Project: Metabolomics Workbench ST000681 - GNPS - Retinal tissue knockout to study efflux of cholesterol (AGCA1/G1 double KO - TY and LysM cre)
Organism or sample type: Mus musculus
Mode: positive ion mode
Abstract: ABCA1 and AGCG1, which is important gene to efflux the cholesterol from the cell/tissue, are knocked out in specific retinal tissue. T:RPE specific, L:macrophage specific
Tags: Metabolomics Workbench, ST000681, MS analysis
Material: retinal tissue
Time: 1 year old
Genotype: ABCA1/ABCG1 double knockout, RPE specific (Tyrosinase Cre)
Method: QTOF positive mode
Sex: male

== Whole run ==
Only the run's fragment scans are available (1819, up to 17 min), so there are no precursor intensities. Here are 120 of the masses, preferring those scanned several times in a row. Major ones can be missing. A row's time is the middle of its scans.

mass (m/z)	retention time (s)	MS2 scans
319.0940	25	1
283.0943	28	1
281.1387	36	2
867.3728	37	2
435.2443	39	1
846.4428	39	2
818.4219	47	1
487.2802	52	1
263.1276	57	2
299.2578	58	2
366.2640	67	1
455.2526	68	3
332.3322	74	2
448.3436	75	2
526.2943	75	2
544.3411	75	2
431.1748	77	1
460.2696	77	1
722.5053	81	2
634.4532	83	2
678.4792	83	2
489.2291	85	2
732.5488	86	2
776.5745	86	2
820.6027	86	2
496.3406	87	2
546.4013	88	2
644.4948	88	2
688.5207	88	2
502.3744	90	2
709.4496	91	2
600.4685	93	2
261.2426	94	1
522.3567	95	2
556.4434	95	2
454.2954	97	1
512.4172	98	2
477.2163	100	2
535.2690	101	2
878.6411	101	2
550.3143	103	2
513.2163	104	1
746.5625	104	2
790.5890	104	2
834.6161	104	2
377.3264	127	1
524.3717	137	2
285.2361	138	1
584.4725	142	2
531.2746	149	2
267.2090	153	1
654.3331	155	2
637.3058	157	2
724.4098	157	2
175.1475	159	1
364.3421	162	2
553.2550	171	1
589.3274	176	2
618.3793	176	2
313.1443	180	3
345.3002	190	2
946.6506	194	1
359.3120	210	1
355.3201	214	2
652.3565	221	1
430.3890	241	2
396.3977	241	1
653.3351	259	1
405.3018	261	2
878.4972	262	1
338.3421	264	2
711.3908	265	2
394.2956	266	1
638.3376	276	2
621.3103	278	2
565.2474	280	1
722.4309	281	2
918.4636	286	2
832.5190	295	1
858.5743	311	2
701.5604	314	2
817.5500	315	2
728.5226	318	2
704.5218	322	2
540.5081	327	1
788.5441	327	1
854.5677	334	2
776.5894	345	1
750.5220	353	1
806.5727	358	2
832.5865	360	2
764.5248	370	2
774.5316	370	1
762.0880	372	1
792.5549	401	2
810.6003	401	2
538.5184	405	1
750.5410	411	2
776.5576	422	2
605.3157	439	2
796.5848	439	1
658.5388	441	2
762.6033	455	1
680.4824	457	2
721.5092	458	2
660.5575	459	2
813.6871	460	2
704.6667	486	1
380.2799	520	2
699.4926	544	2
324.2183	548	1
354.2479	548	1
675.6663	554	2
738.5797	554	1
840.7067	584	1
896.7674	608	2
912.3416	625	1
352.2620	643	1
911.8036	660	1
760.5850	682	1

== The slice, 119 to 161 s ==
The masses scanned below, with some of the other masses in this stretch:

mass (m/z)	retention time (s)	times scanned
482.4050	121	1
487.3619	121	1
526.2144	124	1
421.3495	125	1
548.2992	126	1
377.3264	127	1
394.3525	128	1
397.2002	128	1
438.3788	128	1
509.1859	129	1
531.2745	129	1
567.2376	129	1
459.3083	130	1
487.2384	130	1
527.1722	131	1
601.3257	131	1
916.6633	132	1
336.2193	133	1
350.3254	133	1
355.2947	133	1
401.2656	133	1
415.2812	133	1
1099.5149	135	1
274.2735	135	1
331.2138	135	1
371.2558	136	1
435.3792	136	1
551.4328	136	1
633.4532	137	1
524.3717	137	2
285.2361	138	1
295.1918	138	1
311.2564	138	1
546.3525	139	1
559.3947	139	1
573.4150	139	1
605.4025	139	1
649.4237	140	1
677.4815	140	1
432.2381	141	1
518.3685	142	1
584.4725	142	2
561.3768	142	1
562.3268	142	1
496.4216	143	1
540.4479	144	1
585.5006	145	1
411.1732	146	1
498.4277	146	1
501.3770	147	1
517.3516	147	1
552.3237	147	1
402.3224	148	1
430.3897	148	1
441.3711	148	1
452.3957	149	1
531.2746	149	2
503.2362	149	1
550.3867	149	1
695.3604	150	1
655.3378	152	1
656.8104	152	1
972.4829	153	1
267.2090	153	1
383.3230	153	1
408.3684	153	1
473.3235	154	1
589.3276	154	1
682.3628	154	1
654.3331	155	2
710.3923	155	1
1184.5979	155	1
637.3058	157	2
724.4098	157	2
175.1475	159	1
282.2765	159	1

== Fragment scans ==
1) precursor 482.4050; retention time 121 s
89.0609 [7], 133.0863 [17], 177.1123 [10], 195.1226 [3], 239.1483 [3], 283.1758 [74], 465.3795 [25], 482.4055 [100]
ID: C25H56NO7+; most likely C25H52O7 as [M+NH4]+. No structure assigned. (p = 0.94). Likely class: Organooxygen compounds.
Structure candidates for C25H52O7 [M+NH4]+, most likely first:
- CCCCCCCCCCCCCOCCOCCOCCOCCOCCOCCO, p=0.22
- CCCCCCCCCCCC(C)OCCOCCOCCOCCOCCOCCO (in silico), p=0.10
- something else, p=0.68
Peak assignments:
- 239.1483: C10H23O6+
- 283.1758: C12H27O7+
- 465.3795: C25H53O7+ (loss of NH3)
- 482.4055: C25H56NO7+ (precursor)

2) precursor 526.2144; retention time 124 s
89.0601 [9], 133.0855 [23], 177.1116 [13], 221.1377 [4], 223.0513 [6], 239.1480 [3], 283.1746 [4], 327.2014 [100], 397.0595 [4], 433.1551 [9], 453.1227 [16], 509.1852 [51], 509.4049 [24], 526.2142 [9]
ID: Mass differences fit NH3 to 509.1852. Fragments with one fitting formula: 89.0601 C4H9O2+.

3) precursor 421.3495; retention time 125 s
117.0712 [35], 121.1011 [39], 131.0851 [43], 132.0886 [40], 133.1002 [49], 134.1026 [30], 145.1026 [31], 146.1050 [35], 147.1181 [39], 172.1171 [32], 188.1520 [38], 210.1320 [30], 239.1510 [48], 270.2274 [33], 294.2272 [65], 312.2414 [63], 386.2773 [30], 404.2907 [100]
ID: Fragments with one fitting formula: 147.1181 C11H15+, 131.0851 C10H11+, 121.1011 C9H13+.

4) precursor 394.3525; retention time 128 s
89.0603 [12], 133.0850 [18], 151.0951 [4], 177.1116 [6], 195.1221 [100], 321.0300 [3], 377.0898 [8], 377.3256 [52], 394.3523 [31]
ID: C21H48NO5+; most likely C21H44O5 as [M+NH4]+. No structure assigned. (p = 0.95). Likely class: Organooxygen compounds.
Structure candidates for C21H44O5 [M+NH4]+, most likely first:
- 2-[2-[2-(2-tridecoxyethoxy)ethoxy]ethoxy]ethanol, CCCCCCCCCCCCCOCCOCCOCCOCCO, p=0.26
- 2-[2-[2-[2-(11-methyldodecoxy)ethoxy]ethoxy]ethoxy]ethanol, CC(C)CCCCCCCCCCOCCOCCOCCOCCO, p=0.03
- something else, p=0.71
Peak assignments:
- 195.1221: C8H19O5+
- 377.3256: C21H45O5+ (loss of NH3)
- 394.3523: C21H48NO5+ (precursor)

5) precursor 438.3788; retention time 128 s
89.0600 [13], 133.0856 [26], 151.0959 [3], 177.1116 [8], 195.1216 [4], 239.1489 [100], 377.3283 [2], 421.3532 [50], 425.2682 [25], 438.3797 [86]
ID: C23H52NO6+; most likely C23H48O6 as [M+NH4]+. No structure assigned. (p = 0.97). Likely class: Organooxygen compounds.
Structure candidates for C23H48O6 [M+NH4]+, most likely first:
- 2-[2-[2-[2-(2-tridecoxyethoxy)ethoxy]ethoxy]ethoxy]ethanol, CCCCCCCCCCCCCOCCOCCOCCOCCOCCO, p=0.20
- CCCCCCCCCCCC(C)OCCOCCOCCOCCOCCO (in silico), p=0.08
- CC(C)CC(C)CCCC(C)CCOCCOCCOCCOCCOCCO, p=0.03
- something else, p=0.69
Peak assignments:
- 195.1216: C8H19O5+
- 239.1489: C10H23O6+
- 421.3532: C23H49O6+ (loss of NH3)
- 438.3797: C23H52NO6+ (precursor)

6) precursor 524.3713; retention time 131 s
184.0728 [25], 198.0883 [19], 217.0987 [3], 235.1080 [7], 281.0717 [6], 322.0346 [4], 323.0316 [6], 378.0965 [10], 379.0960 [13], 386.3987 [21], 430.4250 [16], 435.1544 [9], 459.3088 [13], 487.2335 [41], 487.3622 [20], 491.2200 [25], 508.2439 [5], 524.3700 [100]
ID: [M+H]+ of LPC 18:0, C26H54NO7P (rule-based lipid annotation).
Peak assignments:
- 184.0728: C5H15NO4P+
- 198.0883: C6H17NO4P+
- 217.0987: C10H18O3P+
- 235.1080: C10H20O4P+
- 386.3987: C24H52NO2+
- 524.3700: C26H55NO7P+ (precursor)

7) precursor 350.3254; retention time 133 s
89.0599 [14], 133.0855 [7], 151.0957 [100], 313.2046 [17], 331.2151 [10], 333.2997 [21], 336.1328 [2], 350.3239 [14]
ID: C19H44NO4+; most likely C19H40O4 as [M+NH4]+. No structure assigned. (p = 0.97). Likely class: Organooxygen compounds.
Structure candidates for C19H40O4 [M+NH4]+, most likely first:
- 2-[2-(2-tridecoxyethoxy)ethoxy]ethanol, CCCCCCCCCCCCCOCCOCCOCCO, p=0.50
- something else, p=0.50
Peak assignments:
- 151.0957: C6H15O4+
- 333.2997: C19H41O4+ (loss of NH3)
- 350.3239: C19H44NO4+ (precursor)

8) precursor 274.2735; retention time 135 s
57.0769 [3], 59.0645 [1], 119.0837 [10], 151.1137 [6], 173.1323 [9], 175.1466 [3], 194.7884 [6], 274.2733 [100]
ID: Ion formula C16H36NO2+; adduct and structure open. A better scan would help confirm this.

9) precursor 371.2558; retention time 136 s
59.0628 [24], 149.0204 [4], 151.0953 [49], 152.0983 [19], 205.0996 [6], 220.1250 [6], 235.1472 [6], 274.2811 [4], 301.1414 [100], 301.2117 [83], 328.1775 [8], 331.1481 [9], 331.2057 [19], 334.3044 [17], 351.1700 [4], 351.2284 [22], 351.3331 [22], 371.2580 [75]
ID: Comes out with scan 7, and together they fit one molecule, C19H40O4, as [M+NH4]+ there and [M+K]+ here. So this ion is probably C19H40KO4+.

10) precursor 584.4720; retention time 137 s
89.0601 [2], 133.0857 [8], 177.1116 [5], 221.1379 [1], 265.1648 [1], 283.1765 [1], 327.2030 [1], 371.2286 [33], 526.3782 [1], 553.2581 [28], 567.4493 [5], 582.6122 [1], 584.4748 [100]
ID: C30H66NO9+; most likely C30H62O9 as [M+NH4]+. No structure assigned. (p = 0.78).
Structure candidates for C30H62O9 [M+NH4]+, most likely first:
- CCCCCCCCCCCCCCOCCOCCOCCOCCOCCOCCOCCOCCO, p=0.43
- CCCCCCCCCCCCC(C)OCCOCCOCCOCCOCCOCCOCCOCCO (in silico), p=0.05
- something else, p=0.52
Peak assignments:
- 89.0601: C4H9O2+
- 133.0857: C6H13O3+
- 177.1116: C8H17O4+
- 327.2030: C14H31O8+
- 371.2286: C16H35O9+
- 567.4493: C30H63O9+ (loss of NH3)
- 584.4748: C30H66NO9+ (precursor)

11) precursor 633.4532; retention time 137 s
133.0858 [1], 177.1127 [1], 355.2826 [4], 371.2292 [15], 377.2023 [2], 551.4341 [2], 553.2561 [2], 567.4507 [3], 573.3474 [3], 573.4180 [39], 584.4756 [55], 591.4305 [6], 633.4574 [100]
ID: Ion formula probably C32H66NaO10+. This ion alone may not settle the call.

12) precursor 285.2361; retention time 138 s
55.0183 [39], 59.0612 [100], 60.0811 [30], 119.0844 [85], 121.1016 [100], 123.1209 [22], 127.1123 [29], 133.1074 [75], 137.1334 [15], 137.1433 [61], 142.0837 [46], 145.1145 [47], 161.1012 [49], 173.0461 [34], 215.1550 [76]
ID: Fragments with one fitting formula: 137.1334 C10H17+, 60.0811 C3H10N+, 59.0612 C2H7N2+, 55.0183 C3H3O+.

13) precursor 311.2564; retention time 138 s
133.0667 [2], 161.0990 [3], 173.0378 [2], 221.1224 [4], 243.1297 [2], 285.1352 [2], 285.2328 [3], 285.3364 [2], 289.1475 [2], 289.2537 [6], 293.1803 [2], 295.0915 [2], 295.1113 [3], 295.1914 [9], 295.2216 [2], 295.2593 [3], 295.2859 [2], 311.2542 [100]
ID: Ion formula probably C17H36NaO3+. This ion alone may not settle the call.

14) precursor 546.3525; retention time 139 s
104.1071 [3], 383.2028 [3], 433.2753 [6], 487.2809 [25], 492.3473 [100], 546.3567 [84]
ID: Elutes with scan 6, and together they fit one molecule, C26H54NO7P, as [M+H]+ there and [M+Na]+ here. Likely the lipid LPC 18:0 or its isomer PC O-18:0 (C26H54NO7P, [M+Na]+). (p = 0.71).
Peak assignments:
- 487.2809: C23H45NaO7P+ (loss of C3H9N)
- 492.3473: C25H51NO6P+ (loss of CH3NaO)
- 546.3567: C26H54NNaO7P+ (precursor)

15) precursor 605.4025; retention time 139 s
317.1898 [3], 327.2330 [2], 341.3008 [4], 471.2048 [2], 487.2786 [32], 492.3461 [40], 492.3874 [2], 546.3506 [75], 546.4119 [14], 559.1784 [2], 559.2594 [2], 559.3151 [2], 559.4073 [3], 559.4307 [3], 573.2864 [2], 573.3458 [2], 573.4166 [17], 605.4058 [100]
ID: Appears at about the same time as scan 10, and the two masses fit one molecule, C30H62O9, as [M+NH4]+ there and [M+K]+ here. So this ion is probably C30H62KO9+.

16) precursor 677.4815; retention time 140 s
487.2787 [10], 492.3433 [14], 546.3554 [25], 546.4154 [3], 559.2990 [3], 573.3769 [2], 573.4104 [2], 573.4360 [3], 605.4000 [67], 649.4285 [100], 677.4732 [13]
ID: Ion formula probably C34H70NaO11+. This ion alone may not settle the call. Some main peaks are unassigned, so the spectrum may be mixed.

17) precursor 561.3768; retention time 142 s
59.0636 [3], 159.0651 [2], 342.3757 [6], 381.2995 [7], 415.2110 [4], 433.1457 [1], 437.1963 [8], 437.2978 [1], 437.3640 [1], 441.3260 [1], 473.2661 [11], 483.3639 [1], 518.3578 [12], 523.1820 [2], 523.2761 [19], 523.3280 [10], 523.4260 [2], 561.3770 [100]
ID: Ion formula probably C28H58KO8+. This ion alone may not settle the call.

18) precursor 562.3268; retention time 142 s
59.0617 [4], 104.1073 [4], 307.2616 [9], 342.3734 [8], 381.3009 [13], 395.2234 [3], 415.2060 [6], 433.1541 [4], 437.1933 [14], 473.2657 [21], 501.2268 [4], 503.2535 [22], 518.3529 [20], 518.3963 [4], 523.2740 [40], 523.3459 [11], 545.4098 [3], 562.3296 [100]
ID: Ion formula C26H54KNO7P+; adduct and structure open. This ion alone may not settle the call.

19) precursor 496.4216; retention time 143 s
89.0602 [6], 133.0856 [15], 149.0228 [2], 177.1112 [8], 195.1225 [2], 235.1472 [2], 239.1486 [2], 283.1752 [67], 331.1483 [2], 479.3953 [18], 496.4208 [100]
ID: C26H58NO7+; most likely C26H54O7 as [M+NH4]+. No structure assigned. (p = 0.99).
Peak assignments:
- 283.1752: C12H27O7+
- 479.3953: C26H55O7+ (loss of NH3)
- 496.4208: C26H58NO7+ (precursor)

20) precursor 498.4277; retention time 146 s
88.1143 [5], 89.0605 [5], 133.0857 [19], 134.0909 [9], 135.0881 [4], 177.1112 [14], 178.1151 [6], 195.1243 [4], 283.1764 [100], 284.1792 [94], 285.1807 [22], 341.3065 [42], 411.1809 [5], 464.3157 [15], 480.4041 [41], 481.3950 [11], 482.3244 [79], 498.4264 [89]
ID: Ion formula probably C26H58NO7+. What was isolated is the M+2 isotope of that ion.

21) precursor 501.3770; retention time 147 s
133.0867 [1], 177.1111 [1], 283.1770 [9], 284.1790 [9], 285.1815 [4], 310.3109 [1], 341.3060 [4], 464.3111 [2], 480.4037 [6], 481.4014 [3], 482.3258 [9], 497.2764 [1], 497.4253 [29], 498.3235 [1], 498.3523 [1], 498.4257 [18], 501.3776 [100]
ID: Comes out with scan 19, and together they fit one molecule, C26H54O7, as [M+NH4]+ there and [M+Na]+ here. The ion is then C26H54NaO7+.

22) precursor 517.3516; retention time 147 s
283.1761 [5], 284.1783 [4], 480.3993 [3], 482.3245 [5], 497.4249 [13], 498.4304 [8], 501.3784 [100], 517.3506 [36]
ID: Appears at about the same time as scan 19, and together they fit one molecule, C26H54O7, as [M+NH4]+ there and [M+K]+ here. So this ion is probably C26H54KO7+.

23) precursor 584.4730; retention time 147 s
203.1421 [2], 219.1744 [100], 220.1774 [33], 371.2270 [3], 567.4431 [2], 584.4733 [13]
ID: C30H66NO9+; most likely C30H62O9 as [M+NH4]+. No structure assigned. A better scan would help confirm this. (p = 0.74).
Structure candidates for C30H62O9 [M+NH4]+, most likely first:
- CCCCCCCCCCCCCCOCCOCCOCCOCCOCCOCCOCCOCCO, p=0.31
- CCCCCCCCCCCCC(C)OCCOCCOCCOCCOCCOCCOCCOCCO (in silico), p=0.03
- something else, p=0.66
Peak assignments:
- 219.1744: C15H23O+
- 584.4733: C30H66NO9+ (precursor)

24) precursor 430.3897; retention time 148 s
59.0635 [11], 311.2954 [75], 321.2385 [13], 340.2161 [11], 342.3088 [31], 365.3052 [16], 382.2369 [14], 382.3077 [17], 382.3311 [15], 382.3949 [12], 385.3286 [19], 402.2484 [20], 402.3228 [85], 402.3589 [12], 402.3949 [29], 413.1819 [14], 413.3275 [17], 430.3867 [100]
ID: Mass differences fit CO to 402.3949, C2H4 to 402.3589.

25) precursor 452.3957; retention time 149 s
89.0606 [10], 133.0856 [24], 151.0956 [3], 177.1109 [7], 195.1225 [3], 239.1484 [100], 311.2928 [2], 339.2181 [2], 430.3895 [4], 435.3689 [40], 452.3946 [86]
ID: C24H54NO6+; most likely C24H50O6 as [M+NH4]+. No structure assigned. (p = 0.98).
Structure candidates for C24H50O6 [M+NH4]+, most likely first:
- CCCCCCCCCCCCCCOCCOCCOCCOCCOCCO, p=0.43
- CCCCCCCCCCCCC(C)OCCOCCOCCOCCOCCO (in silico), p=0.05
- something else, p=0.52
Peak assignments:
- 239.1484: C10H23O6+
- 435.3689: C24H51O6+ (loss of NH3)
- 452.3946: C24H54NO6+ (precursor)

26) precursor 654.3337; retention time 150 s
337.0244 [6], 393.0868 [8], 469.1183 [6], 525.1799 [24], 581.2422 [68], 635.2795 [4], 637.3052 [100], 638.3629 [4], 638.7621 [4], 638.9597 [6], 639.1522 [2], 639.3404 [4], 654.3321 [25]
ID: Tentatively CC(C)(C)c1ccc(OP2(=O)OCC3(CO2)COP(=O)(Oc2ccc(C(C)(C)C)cc2C(C)(C)C)OC3)c(C(C)(C)C)c1 (C33H50O8P2, [M+NH4]+). (p = 0.53).
Structure candidates for C33H50O8P2 [M+NH4]+, most likely first:
- CC(C)(C)c1ccc(OP2(=O)OCC3(CO2)COP(=O)(Oc2ccc(C(C)(C)C)cc2C(C)(C)C)OC3)c(C(C)(C)C)c1, p=0.53
- something else, p=0.47
Peak assignments:
- 393.0868: C15H23O8P2+
- 469.1183: C21H27O8P2+
- 525.1799: C25H35O8P2+
- 581.2422: C29H43O8P2+ (loss of C4H11N)
- 637.3052: C33H51O8P2+ (loss of NH3)
- 654.3321: C33H54NO8P2+ (precursor)

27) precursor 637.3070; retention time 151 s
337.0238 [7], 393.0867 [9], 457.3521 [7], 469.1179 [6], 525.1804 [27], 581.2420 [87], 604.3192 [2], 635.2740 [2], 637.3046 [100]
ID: Elutes with scan 26, and the two masses fit one molecule, C33H50O8P2, as [M+NH4]+ there and [M+H]+ here. So this ion is probably C33H51O8P2+.
Peak assignments:
- 393.0867: C15H23O8P2+
- 469.1179: C21H27O8P2+
- 525.1804: C25H35O8P2+
- 581.2420: C29H43O8P2+ (loss of C4H8)
- 637.3046: C33H51O8P2+ (precursor)

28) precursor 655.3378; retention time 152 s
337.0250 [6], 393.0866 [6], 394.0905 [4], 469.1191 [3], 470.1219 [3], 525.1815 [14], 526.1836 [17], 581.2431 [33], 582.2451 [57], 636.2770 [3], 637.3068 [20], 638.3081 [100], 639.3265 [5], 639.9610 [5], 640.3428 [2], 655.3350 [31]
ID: Tentatively CC(C)(C)c1ccc(OP2(=O)OCC3(CO2)COP(=O)(Oc2ccc(C(C)(C)C)cc2C(C)(C)C)OC3)c(C(C)(C)C)c1 (C33H50O8P2, [M+NH4]+). What was isolated is the M+1 isotope of that ion. (p = 0.55)

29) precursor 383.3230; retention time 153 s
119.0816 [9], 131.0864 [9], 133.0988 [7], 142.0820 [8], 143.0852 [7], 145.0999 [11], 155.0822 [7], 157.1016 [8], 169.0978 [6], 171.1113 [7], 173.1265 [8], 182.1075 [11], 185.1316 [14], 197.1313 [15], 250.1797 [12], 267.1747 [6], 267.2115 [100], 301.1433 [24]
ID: Fragments with one fitting formula: 157.1016 C12H13+, 143.0852 C11H11+, 131.0864 C10H11+.

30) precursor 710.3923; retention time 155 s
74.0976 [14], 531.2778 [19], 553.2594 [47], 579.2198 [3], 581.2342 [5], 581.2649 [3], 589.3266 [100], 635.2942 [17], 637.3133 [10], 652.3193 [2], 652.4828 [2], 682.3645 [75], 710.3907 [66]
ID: Mass differences fit C2H4 to 682.3645. Fragments with one fitting formula: 74.0976 C4H12N+.

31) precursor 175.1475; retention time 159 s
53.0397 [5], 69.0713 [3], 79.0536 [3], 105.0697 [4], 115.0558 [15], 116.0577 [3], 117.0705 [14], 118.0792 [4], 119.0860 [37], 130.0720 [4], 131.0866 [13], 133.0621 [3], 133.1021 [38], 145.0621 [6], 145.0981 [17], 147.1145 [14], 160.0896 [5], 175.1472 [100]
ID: Ion formula C13H19+; adduct and structure open. (p = 0.91).
Peak assignments:
- 53.0397: C4H5+
- 79.0536: C6H7+ (loss of C7H12)
- 105.0697: C8H9+ (loss of C5H10)
- 117.0705: C9H9+ (loss of C4H10)
- 119.0860: C9H11+ (loss of C4H8)
- 131.0866: C10H11+ (loss of C3H8)
- 133.1021: C10H13+ (loss of C3H6)
- 175.1472: C13H19+ (precursor)

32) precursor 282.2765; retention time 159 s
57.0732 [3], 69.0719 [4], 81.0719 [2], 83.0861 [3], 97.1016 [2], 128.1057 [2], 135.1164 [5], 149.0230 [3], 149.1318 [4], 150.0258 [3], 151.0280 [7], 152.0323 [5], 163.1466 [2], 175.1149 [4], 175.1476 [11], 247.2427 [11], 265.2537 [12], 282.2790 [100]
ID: No confident match or formula.

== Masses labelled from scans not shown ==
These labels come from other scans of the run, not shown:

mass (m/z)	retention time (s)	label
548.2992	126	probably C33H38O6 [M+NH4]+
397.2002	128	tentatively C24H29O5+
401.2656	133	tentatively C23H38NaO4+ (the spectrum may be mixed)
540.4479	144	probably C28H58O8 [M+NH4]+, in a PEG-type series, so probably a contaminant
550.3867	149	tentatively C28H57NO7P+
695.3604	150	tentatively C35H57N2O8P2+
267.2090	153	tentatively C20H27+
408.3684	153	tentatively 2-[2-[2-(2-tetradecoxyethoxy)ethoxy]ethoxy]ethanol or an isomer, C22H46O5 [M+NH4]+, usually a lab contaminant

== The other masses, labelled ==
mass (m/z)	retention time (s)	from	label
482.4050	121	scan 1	probably C25H52O7 [M+NH4]+
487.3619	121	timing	probably [M+Na]+ of the molecule that gives 482.4050 (C25H52O7)
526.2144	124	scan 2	no label
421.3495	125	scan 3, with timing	probably [M+H]+ of the molecule that gives 438.3788 (C23H48O6)
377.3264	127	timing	probably [M+H]+ of the molecule that gives 394.3525 (C21H44O5)
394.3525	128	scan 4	probably C21H44O5 [M+NH4]+
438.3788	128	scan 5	probably C23H48O6 [M+NH4]+
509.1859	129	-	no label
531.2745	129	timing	probably [M+H]+ of the molecule that gives 548.2992 (C33H38O6)
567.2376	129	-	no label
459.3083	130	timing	probably [M+K]+ of the molecule that gives 438.3788 (C23H48O6)
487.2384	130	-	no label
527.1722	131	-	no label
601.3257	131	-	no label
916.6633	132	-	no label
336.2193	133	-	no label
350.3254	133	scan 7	probably C19H40O4 [M+NH4]+
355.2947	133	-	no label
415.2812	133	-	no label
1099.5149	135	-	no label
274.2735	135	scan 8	probably C16H36NO2+
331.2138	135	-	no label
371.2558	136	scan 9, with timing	probably [M+K]+ of the molecule that gives 350.3254 (C19H40O4)
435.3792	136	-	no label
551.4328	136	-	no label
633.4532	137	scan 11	tentatively C32H66NaO10+, in a PEG-type series, so probably a contaminant
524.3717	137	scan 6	LPC 18:0, C26H54NO7P [M+H]+
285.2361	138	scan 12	no label
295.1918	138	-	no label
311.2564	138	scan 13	tentatively C17H36NaO3+
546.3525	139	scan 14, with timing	probably [M+Na]+ of the molecule that gives 524.3717 (LPC 18:0)
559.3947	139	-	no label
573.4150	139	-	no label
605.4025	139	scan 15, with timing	probably [M+K]+ of the molecule that gives 584.4725 (C30H62O9), in a PEG-type series, so probably a contaminant
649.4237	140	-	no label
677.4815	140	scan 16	tentatively C34H70NaO11+ (the spectrum may be mixed), in a PEG-type series, so probably a contaminant
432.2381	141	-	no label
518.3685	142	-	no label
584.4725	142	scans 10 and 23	probably C30H62O9 [M+NH4]+, in a PEG-type series, so probably a contaminant
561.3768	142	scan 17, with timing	probably [M+K]+ of the molecule that gives 540.4479 (C28H58O8), in a PEG-type series, so probably a contaminant
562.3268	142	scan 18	probably C26H54KNO7P+
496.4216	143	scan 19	probably C26H54O7 [M+NH4]+, in a PEG-type series, so probably a contaminant
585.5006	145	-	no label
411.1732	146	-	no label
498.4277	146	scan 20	perhaps an isotope peak of C26H58NO7+
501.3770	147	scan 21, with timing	probably [M+Na]+ of the molecule that gives 496.4216 (C26H54O7), in a PEG-type series, so probably a contaminant
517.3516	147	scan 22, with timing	probably [M+K]+ of the molecule that gives 496.4216 (C26H54O7), in a PEG-type series, so probably a contaminant
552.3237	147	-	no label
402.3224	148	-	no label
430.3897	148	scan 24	no label
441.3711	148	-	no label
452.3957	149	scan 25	probably C24H50O6 [M+NH4]+, in a PEG-type series, so probably a contaminant
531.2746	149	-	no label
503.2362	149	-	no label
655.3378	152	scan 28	perhaps an isotope peak of C33H54NO8P2+
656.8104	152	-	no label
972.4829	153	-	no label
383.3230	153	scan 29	no label
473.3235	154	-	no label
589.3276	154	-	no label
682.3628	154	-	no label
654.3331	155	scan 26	tentatively CC(C)(C)c1ccc(OP2(=O)OCC3(CO2)COP(=O)(Oc2ccc(C(C)(C)C)cc2C(C)(C)C)OC3)c(C(C)(C)C)c1, C33H50O8P2 [M+NH4]+, usually a lab contaminant
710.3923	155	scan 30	no label
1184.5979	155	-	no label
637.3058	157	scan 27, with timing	probably [M+H]+ of the molecule that gives 654.3331 (C33H50O8P2), usually a lab contaminant
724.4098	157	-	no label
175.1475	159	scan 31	C13H19+
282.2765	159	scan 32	no label

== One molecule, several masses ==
- At 121 s, 2 masses probably come from one molecule, C25H52O7: 482.4050 [M+NH4]+ and 487.3619 [M+Na]+.
- At 126 s, 2 masses probably come from one molecule, C33H38O6: 548.2992 [M+NH4]+ and 531.2745 [M+H]+.
- At 128 s, 2 masses probably come from one molecule, C21H44O5: 394.3525 [M+NH4]+ and 377.3264 [M+H]+.
- At 128 s, 3 masses probably come from one molecule, C23H48O6: 438.3788 [M+NH4]+, 421.3495 [M+H]+ and 459.3083 [M+K]+.
- At 133 s, 2 masses probably come from one molecule, C19H40O4: 350.3254 [M+NH4]+ and 371.2558 [M+K]+.
- At 137 s, 2 masses probably come from one molecule, LPC 18:0 (C26H54NO7P): 524.3717 [M+H]+ and 546.3525 [M+Na]+.
- At 142 s, 2 masses probably come from one molecule, C30H62O9, in a PEG-type series, so probably a contaminant: 584.4725 [M+NH4]+ and 605.4025 [M+K]+.
- At 143 s, 3 masses probably come from one molecule, C26H54O7, in a PEG-type series, so probably a contaminant: 496.4216 [M+NH4]+, 501.3770 [M+Na]+ and 517.3516 [M+K]+.
- At 144 s, 2 masses probably come from one molecule, C28H58O8, in a PEG-type series, so probably a contaminant: 540.4479 [M+NH4]+ and 561.3768 [M+K]+.
- At 155 s, 2 masses probably come from one molecule, tentatively CC(C)(C)c1ccc(OP2(=O)OCC3(CO2)COP(=O)(Oc2ccc(C(C)(C)C)cc2C(C)(C)C)OC3)c(C(C)(C)C)c1 (C33H50O8P2), usually a lab contaminant: 654.3331 [M+NH4]+ and 637.3058 [M+H]+.